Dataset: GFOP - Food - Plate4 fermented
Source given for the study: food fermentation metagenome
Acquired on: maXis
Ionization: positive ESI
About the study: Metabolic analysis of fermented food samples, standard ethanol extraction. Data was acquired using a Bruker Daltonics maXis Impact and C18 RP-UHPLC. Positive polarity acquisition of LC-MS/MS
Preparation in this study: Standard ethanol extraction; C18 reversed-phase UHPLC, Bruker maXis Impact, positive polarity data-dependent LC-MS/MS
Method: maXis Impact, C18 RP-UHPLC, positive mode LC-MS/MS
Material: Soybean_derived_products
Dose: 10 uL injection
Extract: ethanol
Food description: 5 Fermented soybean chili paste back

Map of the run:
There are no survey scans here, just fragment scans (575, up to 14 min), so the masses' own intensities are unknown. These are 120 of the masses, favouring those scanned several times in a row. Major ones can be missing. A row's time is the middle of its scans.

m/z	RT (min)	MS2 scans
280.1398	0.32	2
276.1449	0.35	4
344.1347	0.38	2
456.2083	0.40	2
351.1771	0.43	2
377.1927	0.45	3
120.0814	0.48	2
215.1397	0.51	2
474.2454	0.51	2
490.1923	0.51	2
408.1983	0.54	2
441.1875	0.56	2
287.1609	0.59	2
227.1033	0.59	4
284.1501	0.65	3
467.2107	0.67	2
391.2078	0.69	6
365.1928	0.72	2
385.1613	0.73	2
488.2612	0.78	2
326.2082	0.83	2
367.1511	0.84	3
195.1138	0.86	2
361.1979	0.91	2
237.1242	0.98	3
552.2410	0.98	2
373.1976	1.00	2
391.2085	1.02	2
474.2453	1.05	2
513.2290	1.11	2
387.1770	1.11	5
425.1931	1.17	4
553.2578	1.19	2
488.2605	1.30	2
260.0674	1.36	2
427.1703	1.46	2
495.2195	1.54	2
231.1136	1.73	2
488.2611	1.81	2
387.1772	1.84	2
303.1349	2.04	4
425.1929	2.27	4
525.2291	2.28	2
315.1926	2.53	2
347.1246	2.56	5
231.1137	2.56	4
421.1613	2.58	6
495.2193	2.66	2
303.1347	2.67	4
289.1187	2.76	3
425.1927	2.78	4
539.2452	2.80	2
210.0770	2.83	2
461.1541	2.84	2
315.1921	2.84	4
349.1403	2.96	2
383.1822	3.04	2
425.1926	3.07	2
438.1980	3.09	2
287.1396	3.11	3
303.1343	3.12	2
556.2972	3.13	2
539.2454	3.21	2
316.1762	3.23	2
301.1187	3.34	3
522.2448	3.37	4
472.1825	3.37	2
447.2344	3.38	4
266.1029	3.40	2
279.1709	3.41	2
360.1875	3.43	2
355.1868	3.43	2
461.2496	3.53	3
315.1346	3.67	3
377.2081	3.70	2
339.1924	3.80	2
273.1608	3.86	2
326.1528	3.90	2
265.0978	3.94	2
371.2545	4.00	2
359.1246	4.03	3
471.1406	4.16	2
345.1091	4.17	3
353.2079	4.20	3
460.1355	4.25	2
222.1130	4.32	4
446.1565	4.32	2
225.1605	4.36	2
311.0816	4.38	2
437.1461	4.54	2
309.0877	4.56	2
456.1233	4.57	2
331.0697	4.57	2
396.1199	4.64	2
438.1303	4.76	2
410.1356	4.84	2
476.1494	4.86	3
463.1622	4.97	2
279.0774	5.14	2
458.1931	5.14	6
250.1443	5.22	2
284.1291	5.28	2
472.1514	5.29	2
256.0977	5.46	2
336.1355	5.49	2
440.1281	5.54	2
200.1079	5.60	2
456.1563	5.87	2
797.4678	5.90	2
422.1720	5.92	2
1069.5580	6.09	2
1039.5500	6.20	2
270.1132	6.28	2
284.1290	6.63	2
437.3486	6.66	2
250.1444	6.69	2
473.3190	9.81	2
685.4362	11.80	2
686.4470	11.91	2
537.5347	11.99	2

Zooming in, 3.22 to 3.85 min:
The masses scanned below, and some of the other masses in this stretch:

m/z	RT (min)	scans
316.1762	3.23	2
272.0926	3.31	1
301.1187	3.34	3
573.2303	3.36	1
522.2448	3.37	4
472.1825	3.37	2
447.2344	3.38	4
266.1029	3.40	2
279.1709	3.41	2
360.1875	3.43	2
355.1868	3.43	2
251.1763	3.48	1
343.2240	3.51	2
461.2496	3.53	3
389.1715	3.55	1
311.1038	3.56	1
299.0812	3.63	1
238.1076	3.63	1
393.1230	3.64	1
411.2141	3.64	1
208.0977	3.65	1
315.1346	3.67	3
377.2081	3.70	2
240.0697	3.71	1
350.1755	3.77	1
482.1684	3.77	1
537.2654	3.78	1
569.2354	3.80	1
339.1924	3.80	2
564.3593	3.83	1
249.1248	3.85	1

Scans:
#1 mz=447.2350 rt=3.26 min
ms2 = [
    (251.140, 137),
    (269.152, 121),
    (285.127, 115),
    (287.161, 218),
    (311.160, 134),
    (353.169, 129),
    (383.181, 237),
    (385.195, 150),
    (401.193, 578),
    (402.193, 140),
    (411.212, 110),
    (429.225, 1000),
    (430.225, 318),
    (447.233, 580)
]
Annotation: Mass differences fit H2O to 429.225, C2H6O to 401.193. Formula: undetermined. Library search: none.

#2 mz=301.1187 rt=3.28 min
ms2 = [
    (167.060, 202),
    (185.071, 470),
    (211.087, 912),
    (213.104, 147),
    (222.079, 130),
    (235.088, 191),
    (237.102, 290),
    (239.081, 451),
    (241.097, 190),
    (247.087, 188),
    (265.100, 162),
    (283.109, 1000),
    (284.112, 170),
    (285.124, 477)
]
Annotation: Tentatively 3,4,5-trihydroxy-1-(9H-pyrido[3,4-b]indol-1-yl)pentan-1-one, O=C(CC(O)C(O)CO)c1nccc2c1[nH]c1ccccc12 (C16H16N2O4, [M+H]+).
Structure candidates for C16H16N2O4 [M+H]+, most likely first:
3,4,5-trihydroxy-1-(9H-pyrido[3,4-b]indol-1-yl)pentan-1-one, O=C(CC(O)C(O)CO)c1nccc2c1[nH]c1ccccc12: 0.51
something else: 0.49
Peak formulas, by exact mass:
m/z 185.071 C11H9N2O+
m/z 211.087 C13H11N2O+
m/z 213.104 C13H13N2O+
m/z 222.079 C14H10N2O+•
m/z 235.088 C15H11N2O+
m/z 237.102 C15H13N2O+
m/z 239.081 C14H11N2O2+
m/z 247.087 C16H11N2O+
m/z 283.109 C16H15N2O3+

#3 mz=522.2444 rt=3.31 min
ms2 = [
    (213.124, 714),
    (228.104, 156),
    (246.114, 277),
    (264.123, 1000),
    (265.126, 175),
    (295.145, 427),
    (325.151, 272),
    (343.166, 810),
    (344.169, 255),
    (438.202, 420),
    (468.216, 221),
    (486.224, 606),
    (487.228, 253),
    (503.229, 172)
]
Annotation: C25H36N3O9+; most likely C25H35N3O9 as [M+H]+. No structure assigned. Class: Carboxylic acids and derivatives.
Structure candidates for C25H35N3O9 [M+H]+, most likely first:
O=C(CNC(Cc1ccccc1)C(=O)N1CCCC1C(=O)N1CCCC1C(=O)O)C(O)C(O)C(O)CO (in silico): 0.14
O=C(O)C1CCCN1C(=O)C1CCCN1C(=O)C(Cc1ccccc1)NCC1(O)OC(CO)C(O)C1O (in silico): 0.04
something else: 0.82
Peak formulas, by exact mass:
m/z 213.124 C10H17N2O3+
m/z 228.104 C14H14NO2+
m/z 246.114 C14H16NO3+
m/z 295.145 C18H19N2O2+
m/z 325.151 C13H25O9+
m/z 343.166 C19H23N2O4+
m/z 438.202 C24H28N3O5+
m/z 468.216 C25H30N3O6+
m/z 486.224 C25H32N3O7+
m/z 503.229 C25H33N3O8+•

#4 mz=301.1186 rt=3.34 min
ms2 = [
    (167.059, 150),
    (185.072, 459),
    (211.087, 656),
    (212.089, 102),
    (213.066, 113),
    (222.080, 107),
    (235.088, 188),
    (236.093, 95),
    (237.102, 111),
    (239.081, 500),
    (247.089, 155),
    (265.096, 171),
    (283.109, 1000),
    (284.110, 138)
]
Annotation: Tentatively 3,4,5-trihydroxy-1-(9H-pyrido[3,4-b]indol-1-yl)pentan-1-one, O=C(CC(O)C(O)CO)c1nccc2c1[nH]c1ccccc12 (C16H16N2O4, [M+H]+).
Structure candidates for C16H16N2O4 [M+H]+, most likely first:
3,4,5-trihydroxy-1-(9H-pyrido[3,4-b]indol-1-yl)pentan-1-one, O=C(CC(O)C(O)CO)c1nccc2c1[nH]c1ccccc12: 0.53
something else: 0.47
Peak formulas, by exact mass:
m/z 167.059 C8H9NO3+•
m/z 185.072 C11H9N2O+
m/z 211.087 C13H11N2O+
m/z 213.066 C12H9N2O2+
m/z 222.080 C14H10N2O+•
m/z 235.088 C15H11N2O+
m/z 236.093 C12H14NO4+
m/z 239.081 C14H11N2O2+
m/z 283.109 C16H15N2O3+

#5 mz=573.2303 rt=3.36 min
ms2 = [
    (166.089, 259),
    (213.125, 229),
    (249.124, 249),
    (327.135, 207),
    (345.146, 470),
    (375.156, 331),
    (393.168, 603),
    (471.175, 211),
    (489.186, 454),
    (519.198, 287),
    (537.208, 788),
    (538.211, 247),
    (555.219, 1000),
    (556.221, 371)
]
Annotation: Mass differences fit H2O to 555.219, 2 H2O to 537.208, 3 H2O to 519.198, C6H12O6 to 393.168. Formula: undetermined. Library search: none.

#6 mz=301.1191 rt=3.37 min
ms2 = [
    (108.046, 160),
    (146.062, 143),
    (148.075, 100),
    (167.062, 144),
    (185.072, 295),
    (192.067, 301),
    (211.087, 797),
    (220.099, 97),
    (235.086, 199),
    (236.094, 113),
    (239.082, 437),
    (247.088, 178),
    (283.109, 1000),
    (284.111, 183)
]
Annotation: Tentatively 3,4,5-trihydroxy-1-(9H-pyrido[3,4-b]indol-1-yl)pentan-1-one, O=C(CC(O)C(O)CO)c1nccc2c1[nH]c1ccccc12 (C16H16N2O4, [M+H]+). Class: Harmala alkaloids.
Structure candidates for C16H16N2O4 [M+H]+, most likely first:
3,4,5-trihydroxy-1-(9H-pyrido[3,4-b]indol-1-yl)pentan-1-one, O=C(CC(O)C(O)CO)c1nccc2c1[nH]c1ccccc12: 0.50
something else: 0.50
Peak formulas, by exact mass:
m/z 185.072 C11H9N2O+
m/z 211.087 C13H11N2O+
m/z 239.082 C14H11N2O2+
m/z 247.088 C16H11N2O+
m/z 283.109 C16H15N2O3+

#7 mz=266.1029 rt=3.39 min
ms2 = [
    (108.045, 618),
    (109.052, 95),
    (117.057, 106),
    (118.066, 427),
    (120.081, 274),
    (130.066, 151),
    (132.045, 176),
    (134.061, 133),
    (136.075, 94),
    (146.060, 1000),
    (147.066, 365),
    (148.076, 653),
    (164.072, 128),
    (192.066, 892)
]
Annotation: C13H16NO5+; most likely C13H15NO5 as [M+H]+. No structure assigned.
Peak formulas, by exact mass:
m/z 108.045 C6H6NO+
m/z 117.057 C8H7N+•
m/z 118.066 C8H8N+
m/z 120.081 C8H10N+
m/z 130.066 C9H8N+
m/z 132.045 C8H6NO+
m/z 134.061 C8H8NO+
m/z 147.066 C6H11O4+
m/z 148.076 C9H10NO+
m/z 192.066 C10H10NO3+

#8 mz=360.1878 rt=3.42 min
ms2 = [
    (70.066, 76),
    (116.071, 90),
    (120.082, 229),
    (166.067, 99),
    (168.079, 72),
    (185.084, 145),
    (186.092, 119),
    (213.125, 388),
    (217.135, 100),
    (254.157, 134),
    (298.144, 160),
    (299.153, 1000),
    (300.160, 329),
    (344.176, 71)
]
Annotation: Low-mass fragments fit 120.082 C8H10N+, 116.071 C5H10NO2+, 70.066 C4H8N+. Possible markers: 120.082 (phenylalanine immonium). Formula: undetermined. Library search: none.

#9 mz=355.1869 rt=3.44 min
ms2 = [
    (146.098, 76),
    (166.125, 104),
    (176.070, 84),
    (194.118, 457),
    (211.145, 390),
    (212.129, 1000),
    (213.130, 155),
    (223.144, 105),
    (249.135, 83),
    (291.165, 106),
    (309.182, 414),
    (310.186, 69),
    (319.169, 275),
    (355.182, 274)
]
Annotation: Mass differences fit CH2O2 to 309.182, C5H8O4 to 223.144. Formula: undetermined. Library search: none.

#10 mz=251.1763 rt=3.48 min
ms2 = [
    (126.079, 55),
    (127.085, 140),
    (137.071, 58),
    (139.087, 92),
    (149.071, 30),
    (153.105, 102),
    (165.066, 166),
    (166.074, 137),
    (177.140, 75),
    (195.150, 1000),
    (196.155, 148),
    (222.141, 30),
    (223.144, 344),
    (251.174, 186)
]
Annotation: Ion formula probably C14H23N2O2+.
Peak formulas, by exact mass:
m/z 137.071 C7H9N2O+
m/z 139.087 C7H11N2O+
m/z 165.066 C8H9N2O2+
m/z 166.074 C8H10N2O2+•
m/z 177.140 C11H17N2+
m/z 195.150 C11H19N2O+
m/z 223.144 C12H19N2O2+
m/z 251.174 precursor

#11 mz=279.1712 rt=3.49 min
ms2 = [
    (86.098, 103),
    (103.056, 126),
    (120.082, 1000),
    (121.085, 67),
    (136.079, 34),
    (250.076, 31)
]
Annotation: Tentatively H-Phe-Leu-OH, CC(C)CC(NC(=O)C(N)Cc1ccccc1)C(=O)O or a related isomer (C15H22N2O3, [M+H]+). A better scan would help confirm this.
Peak formulas, by exact mass:
m/z 120.082 C8H10N+

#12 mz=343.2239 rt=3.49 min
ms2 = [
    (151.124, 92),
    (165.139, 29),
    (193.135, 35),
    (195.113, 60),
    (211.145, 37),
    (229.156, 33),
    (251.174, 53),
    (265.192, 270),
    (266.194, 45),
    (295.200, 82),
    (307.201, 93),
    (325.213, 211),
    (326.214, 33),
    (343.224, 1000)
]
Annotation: Ion formula probably C17H31N2O5+.
Peak formulas, by exact mass:
m/z 151.124 C9H15N2+
m/z 165.139 C10H17N2+
m/z 193.135 C11H17N2O+
m/z 195.113 C10H15N2O2+
m/z 211.145 C11H19N2O2+
m/z 229.156 C11H21N2O3+
m/z 265.192 C15H25N2O2+
m/z 325.213 C17H29N2O4+
m/z 343.224 precursor

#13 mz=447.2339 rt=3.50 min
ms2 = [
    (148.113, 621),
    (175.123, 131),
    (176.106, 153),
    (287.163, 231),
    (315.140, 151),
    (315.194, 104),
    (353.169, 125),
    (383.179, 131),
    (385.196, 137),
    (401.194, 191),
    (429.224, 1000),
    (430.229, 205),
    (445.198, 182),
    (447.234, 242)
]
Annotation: Mass differences fit H2O to 429.224. Low-mass fragments fit 148.113 C10H14N+. Formula: undetermined. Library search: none.

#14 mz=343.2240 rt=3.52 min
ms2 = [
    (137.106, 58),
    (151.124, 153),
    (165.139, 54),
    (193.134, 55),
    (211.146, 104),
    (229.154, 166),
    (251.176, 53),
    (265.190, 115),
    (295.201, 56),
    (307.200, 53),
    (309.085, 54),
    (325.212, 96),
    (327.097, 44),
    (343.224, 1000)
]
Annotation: Ion formula probably C17H31N2O5+. A better scan would help confirm this.

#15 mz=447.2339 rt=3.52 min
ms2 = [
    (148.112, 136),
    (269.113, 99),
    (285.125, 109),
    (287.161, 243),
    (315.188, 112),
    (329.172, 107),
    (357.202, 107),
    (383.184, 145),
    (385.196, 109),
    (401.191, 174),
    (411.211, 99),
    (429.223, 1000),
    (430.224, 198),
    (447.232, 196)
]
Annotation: Mass differences fit H2O to 429.223, C2H6O to 401.191. Low-mass fragments fit 148.112 C10H14N+. Formula: undetermined. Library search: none.

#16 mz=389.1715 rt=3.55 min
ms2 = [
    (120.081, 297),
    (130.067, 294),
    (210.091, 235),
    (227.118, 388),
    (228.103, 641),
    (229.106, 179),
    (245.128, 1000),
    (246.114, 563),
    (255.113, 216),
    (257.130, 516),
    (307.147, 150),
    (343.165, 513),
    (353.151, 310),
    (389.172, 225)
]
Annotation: Mass differences fit 2 H2O to 353.151, C5H8O4 to 257.130, C6H10O5 to 227.118. Low-mass fragments fit 120.081 C8H10N+. Possible markers: 120.081 (phenylalanine immonium). Formula: undetermined. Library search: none.

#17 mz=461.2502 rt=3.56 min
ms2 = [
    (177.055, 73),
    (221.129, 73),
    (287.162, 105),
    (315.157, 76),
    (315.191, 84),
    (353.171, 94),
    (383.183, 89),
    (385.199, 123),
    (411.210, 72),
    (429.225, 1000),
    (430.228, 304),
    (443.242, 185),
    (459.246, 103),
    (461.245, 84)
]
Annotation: Mass differences fit CH4O to 429.225. Formula: undetermined. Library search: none.

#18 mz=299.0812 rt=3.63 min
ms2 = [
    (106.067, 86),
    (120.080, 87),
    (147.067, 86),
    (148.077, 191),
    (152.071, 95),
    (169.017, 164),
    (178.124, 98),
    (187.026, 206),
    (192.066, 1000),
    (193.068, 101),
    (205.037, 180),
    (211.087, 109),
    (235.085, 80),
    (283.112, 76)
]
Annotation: Low-mass fragments fit 152.071 C8H10NO2+. Tentative formulas, best first: C11H15N4O4S+ 0.19. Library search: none.

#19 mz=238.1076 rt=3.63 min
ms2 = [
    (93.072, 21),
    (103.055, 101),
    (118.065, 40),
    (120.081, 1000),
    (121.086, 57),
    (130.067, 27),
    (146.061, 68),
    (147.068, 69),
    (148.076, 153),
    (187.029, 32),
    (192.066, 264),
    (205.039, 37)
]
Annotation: Likely N-lactoyl-phenylalanine, CC(O)C(=O)NC(Cc1ccccc1)C(=O)O (C12H15NO4, [M+H]+). Class: Carboxylic acids and derivatives.
Structure candidates for C12H15NO4 [M+H]+, most likely first:
N-lactoyl-phenylalanine, CC(O)C(=O)NC(Cc1ccccc1)C(=O)O: 0.87
something else: 0.13
Peak formulas, by exact mass:
m/z 103.055 C8H7+
m/z 118.065 C8H8N+
m/z 120.081 C8H10N+ phenylalanine immonium
m/z 146.061 C9H8NO+
m/z 148.076 C9H10NO+
m/z 192.066 C10H10NO3+

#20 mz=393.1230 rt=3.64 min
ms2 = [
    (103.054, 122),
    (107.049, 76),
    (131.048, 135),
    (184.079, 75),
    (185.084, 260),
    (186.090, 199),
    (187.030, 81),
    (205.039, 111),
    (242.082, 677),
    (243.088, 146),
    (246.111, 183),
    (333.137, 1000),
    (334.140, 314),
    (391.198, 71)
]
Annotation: Low-mass fragments fit 107.049 C7H7O+, 103.054 C8H7+. Formula: undetermined. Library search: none.

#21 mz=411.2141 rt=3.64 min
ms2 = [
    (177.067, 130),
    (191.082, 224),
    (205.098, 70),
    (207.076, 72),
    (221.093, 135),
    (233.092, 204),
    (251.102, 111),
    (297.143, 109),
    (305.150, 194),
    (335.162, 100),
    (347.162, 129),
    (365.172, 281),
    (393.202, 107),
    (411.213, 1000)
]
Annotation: Mass differences fit C2H6O to 365.172. Formula: undetermined. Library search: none.

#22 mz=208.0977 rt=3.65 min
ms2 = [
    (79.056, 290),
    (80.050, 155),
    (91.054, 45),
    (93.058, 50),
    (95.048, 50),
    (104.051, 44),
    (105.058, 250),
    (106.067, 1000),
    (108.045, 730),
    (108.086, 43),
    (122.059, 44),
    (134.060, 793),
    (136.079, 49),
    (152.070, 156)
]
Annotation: Ion formula probably C11H14NO3+. The call may need more than this one scan.
Peak formulas, by exact mass:
m/z 80.050 C5H6N+
m/z 91.054 C7H7+
m/z 104.051 C7H6N+
m/z 105.058 C7H7N+•
m/z 106.067 C7H8N+
m/z 108.045 C6H6NO+
m/z 134.060 C8H8NO+
m/z 152.070 C8H10NO2+

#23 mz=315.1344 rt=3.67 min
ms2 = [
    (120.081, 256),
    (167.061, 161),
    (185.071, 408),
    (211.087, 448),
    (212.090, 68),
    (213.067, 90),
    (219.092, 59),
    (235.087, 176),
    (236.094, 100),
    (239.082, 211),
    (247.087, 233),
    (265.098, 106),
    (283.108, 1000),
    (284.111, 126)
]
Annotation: C17H19N2O4+; most likely C17H18N2O4 as [M+H]+. No structure assigned.
Structure candidates for C17H18N2O4 [M+H]+, most likely first:
COC(CC(=O)c1nccc2c1[nH]c1ccccc12)C(O)CO (in silico): 0.13
something else: 0.87
Peak formulas, by exact mass:
m/z 120.081 C8H10N+
m/z 167.061 C11H7N2+
m/z 185.071 C11H9N2O+
m/z 211.087 C13H11N2O+
m/z 213.067 C12H9N2O2+
m/z 219.092 C15H11N2+
m/z 235.087 C15H11N2O+
m/z 239.082 C14H11N2O2+
m/z 247.087 C16H11N2O+
m/z 265.098 C16H13N2O2+
m/z 283.108 C16H15N2O3+

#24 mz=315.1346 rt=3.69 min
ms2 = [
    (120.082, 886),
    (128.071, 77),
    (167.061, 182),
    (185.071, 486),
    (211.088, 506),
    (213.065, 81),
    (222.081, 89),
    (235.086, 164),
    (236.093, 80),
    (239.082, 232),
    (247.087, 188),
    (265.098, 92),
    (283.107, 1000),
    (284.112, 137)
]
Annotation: C17H19N2O4+; most likely C17H18N2O4 as [M+H]+. No structure assigned. Class: Harmala alkaloids.
Structure candidates for C17H18N2O4 [M+H]+, most likely first:
COC(CC(=O)c1nccc2c1[nH]c1ccccc12)C(O)CO (in silico): 0.13
something else: 0.87
Peak formulas, by exact mass:
m/z 120.082 C8H10N+
m/z 128.071 C6H10NO2+
m/z 167.061 C11H7N2+
m/z 185.071 C11H9N2O+
m/z 211.088 C13H11N2O+
m/z 236.093 C12H14NO4+
m/z 239.082 C14H11N2O2+
m/z 247.087 C16H11N2O+
m/z 265.098 C16H13N2O2+

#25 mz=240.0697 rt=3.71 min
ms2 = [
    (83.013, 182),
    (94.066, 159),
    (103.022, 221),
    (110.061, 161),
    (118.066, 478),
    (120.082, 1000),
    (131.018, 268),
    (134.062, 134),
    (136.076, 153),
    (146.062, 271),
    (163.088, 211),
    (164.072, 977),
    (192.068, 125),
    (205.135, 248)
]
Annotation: Ion formula probably C11H14NO3S+.
Structure candidates for C11H13NO3S [M+H]+, most likely first:
CSCCC1C(=O)OCc2ccc(C=O)n21: 0.10
something else: 0.90
Peak formulas, by exact mass:
m/z 83.013 C4H3O2+
m/z 94.066 C6H8N+
m/z 103.022 C4H7OS+
m/z 110.061 C6H8NO+
m/z 118.066 C8H8N+
m/z 120.082 C8H10N+
m/z 131.018 C5H7O2S+
m/z 136.076 C8H10NO+
m/z 146.062 C9H8NO+
m/z 164.072 C9H10NO2+

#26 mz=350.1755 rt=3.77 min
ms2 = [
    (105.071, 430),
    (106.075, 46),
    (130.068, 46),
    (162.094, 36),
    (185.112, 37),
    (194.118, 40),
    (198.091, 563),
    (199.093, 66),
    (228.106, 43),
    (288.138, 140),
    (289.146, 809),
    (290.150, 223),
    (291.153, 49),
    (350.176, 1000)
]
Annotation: C22H24NO3+; most likely C22H23NO3 as [M+H]+. No structure assigned. A better scan would help confirm this.
Peak formulas, by exact mass:
m/z 105.071 C8H9+
m/z 194.118 C11H16NO2+
m/z 198.091 C13H12NO+
m/z 289.146 C20H19NO+•
m/z 350.176 precursor

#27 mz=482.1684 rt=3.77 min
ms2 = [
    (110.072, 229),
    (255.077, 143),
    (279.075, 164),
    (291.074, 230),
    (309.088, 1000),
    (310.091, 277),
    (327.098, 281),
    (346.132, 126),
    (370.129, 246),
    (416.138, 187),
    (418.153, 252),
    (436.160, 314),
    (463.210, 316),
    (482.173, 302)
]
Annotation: C23H24N5O7+; most likely C23H23N5O7 as [M+H]+. No structure assigned.
Peak formulas, by exact mass:
m/z 110.072 C5H8N3+
m/z 255.077 C14H11N2O3+
m/z 279.075 C13H13NO6+•
m/z 291.074 C12H11N4O5+
m/z 309.088 C17H13N2O4+
m/z 327.098 C17H15N2O5+
m/z 370.129 C20H20NO6+
m/z 416.138 C22H18N5O4+
m/z 418.153 C22H20N5O4+
m/z 482.173 precursor

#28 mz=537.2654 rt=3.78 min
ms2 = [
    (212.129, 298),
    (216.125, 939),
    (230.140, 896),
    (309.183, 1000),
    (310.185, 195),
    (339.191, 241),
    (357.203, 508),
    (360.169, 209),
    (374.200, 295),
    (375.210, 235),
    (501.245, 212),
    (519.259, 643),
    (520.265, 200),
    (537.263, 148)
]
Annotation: Mass differences fit 2 H2O to 501.245, C6H12O6 to 357.203. Formula: undetermined. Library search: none.

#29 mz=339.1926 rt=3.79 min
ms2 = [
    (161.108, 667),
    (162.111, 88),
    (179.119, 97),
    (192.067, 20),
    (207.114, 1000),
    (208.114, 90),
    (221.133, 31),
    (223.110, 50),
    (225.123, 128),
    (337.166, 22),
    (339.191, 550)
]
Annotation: Tentative formulas, best first: C17H27N2O5+ 0.60. Assuming C17H27N2O5+: peaks explained: 225.123 C11H17N2O3+, 207.114 C11H15N2O2+, 179.119 C10H15N2O+, 161.108 C10H13N2+. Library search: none.

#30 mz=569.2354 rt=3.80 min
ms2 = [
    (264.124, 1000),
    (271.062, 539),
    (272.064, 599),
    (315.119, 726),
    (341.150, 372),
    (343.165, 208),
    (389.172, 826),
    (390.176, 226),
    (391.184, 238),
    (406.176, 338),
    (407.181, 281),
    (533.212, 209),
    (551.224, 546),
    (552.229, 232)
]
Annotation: Mass differences fit H2O to 551.224, C6H10O5 to 407.181, C6H12O6 to 389.172. Tentative formulas, best first: C26H37N2O12+ 0.56. If right, neutral C26H36N2O12, [M+H]+. Assuming C26H37N2O12+: assigned ions: 551.224 C26H35N2O11+, 407.181 C20H27N2O7+, 391.184 C14H31O12+, 389.172 C20H25N2O6+, 343.165 C19H23N2O4+, 341.150 C19H21N2O4+, 315.119 C13H19N2O7+, 271.062 C15H11O5+, 264.124 C14H18NO4+. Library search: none.

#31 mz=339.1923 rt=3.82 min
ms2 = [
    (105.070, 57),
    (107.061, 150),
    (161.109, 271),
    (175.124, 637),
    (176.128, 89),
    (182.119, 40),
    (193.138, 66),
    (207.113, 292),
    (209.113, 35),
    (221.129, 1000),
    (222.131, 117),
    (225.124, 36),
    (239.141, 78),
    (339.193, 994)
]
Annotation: Ion formula probably C17H27N2O5+. This ion alone may not settle the call.
Peak formulas, by exact mass:
m/z 105.070 C8H9+
m/z 107.061 C6H7N2+
m/z 161.109 C10H13N2+
m/z 175.124 C11H15N2+
m/z 182.119 C10H16NO2+
m/z 221.129 C12H17N2O2+
m/z 339.193 precursor

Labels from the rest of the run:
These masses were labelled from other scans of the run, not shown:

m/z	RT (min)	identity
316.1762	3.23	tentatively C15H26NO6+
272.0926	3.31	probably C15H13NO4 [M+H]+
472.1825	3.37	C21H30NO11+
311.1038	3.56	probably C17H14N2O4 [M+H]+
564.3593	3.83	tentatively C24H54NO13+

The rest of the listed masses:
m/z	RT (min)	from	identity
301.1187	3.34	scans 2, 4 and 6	tentatively 3,4,5-trihydroxy-1-(9H-pyrido[3,4-b]indol-1-yl)pentan-1-one, C16H16N2O4 [M+H]+
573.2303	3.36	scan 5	no label
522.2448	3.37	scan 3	probably C25H35N3O9 [M+H]+
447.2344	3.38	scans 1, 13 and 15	no label
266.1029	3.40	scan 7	probably C13H15NO5 [M+H]+
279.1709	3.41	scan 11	tentatively H-Phe-Leu-OH or an isomer, C15H22N2O3 [M+H]+
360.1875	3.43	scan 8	no label
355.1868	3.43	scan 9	no label
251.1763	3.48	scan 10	tentatively C14H23N2O2+
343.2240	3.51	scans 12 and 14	tentatively C17H31N2O5+
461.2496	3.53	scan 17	no label
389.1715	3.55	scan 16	no label
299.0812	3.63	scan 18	no label
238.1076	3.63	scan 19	likely N-lactoyl-phenylalanine, C12H15NO4 [M+H]+
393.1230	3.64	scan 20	no label
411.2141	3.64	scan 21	no label
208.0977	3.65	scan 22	tentatively C11H14NO3+
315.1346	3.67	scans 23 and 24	probably C17H18N2O4 [M+H]+
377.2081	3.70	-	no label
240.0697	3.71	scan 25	tentatively C11H14NO3S+
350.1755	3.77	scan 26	probably C22H23NO3 [M+H]+
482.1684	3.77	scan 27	probably C23H23N5O7 [M+H]+
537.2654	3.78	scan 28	no label
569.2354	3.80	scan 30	no label
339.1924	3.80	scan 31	tentatively C17H27N2O5+
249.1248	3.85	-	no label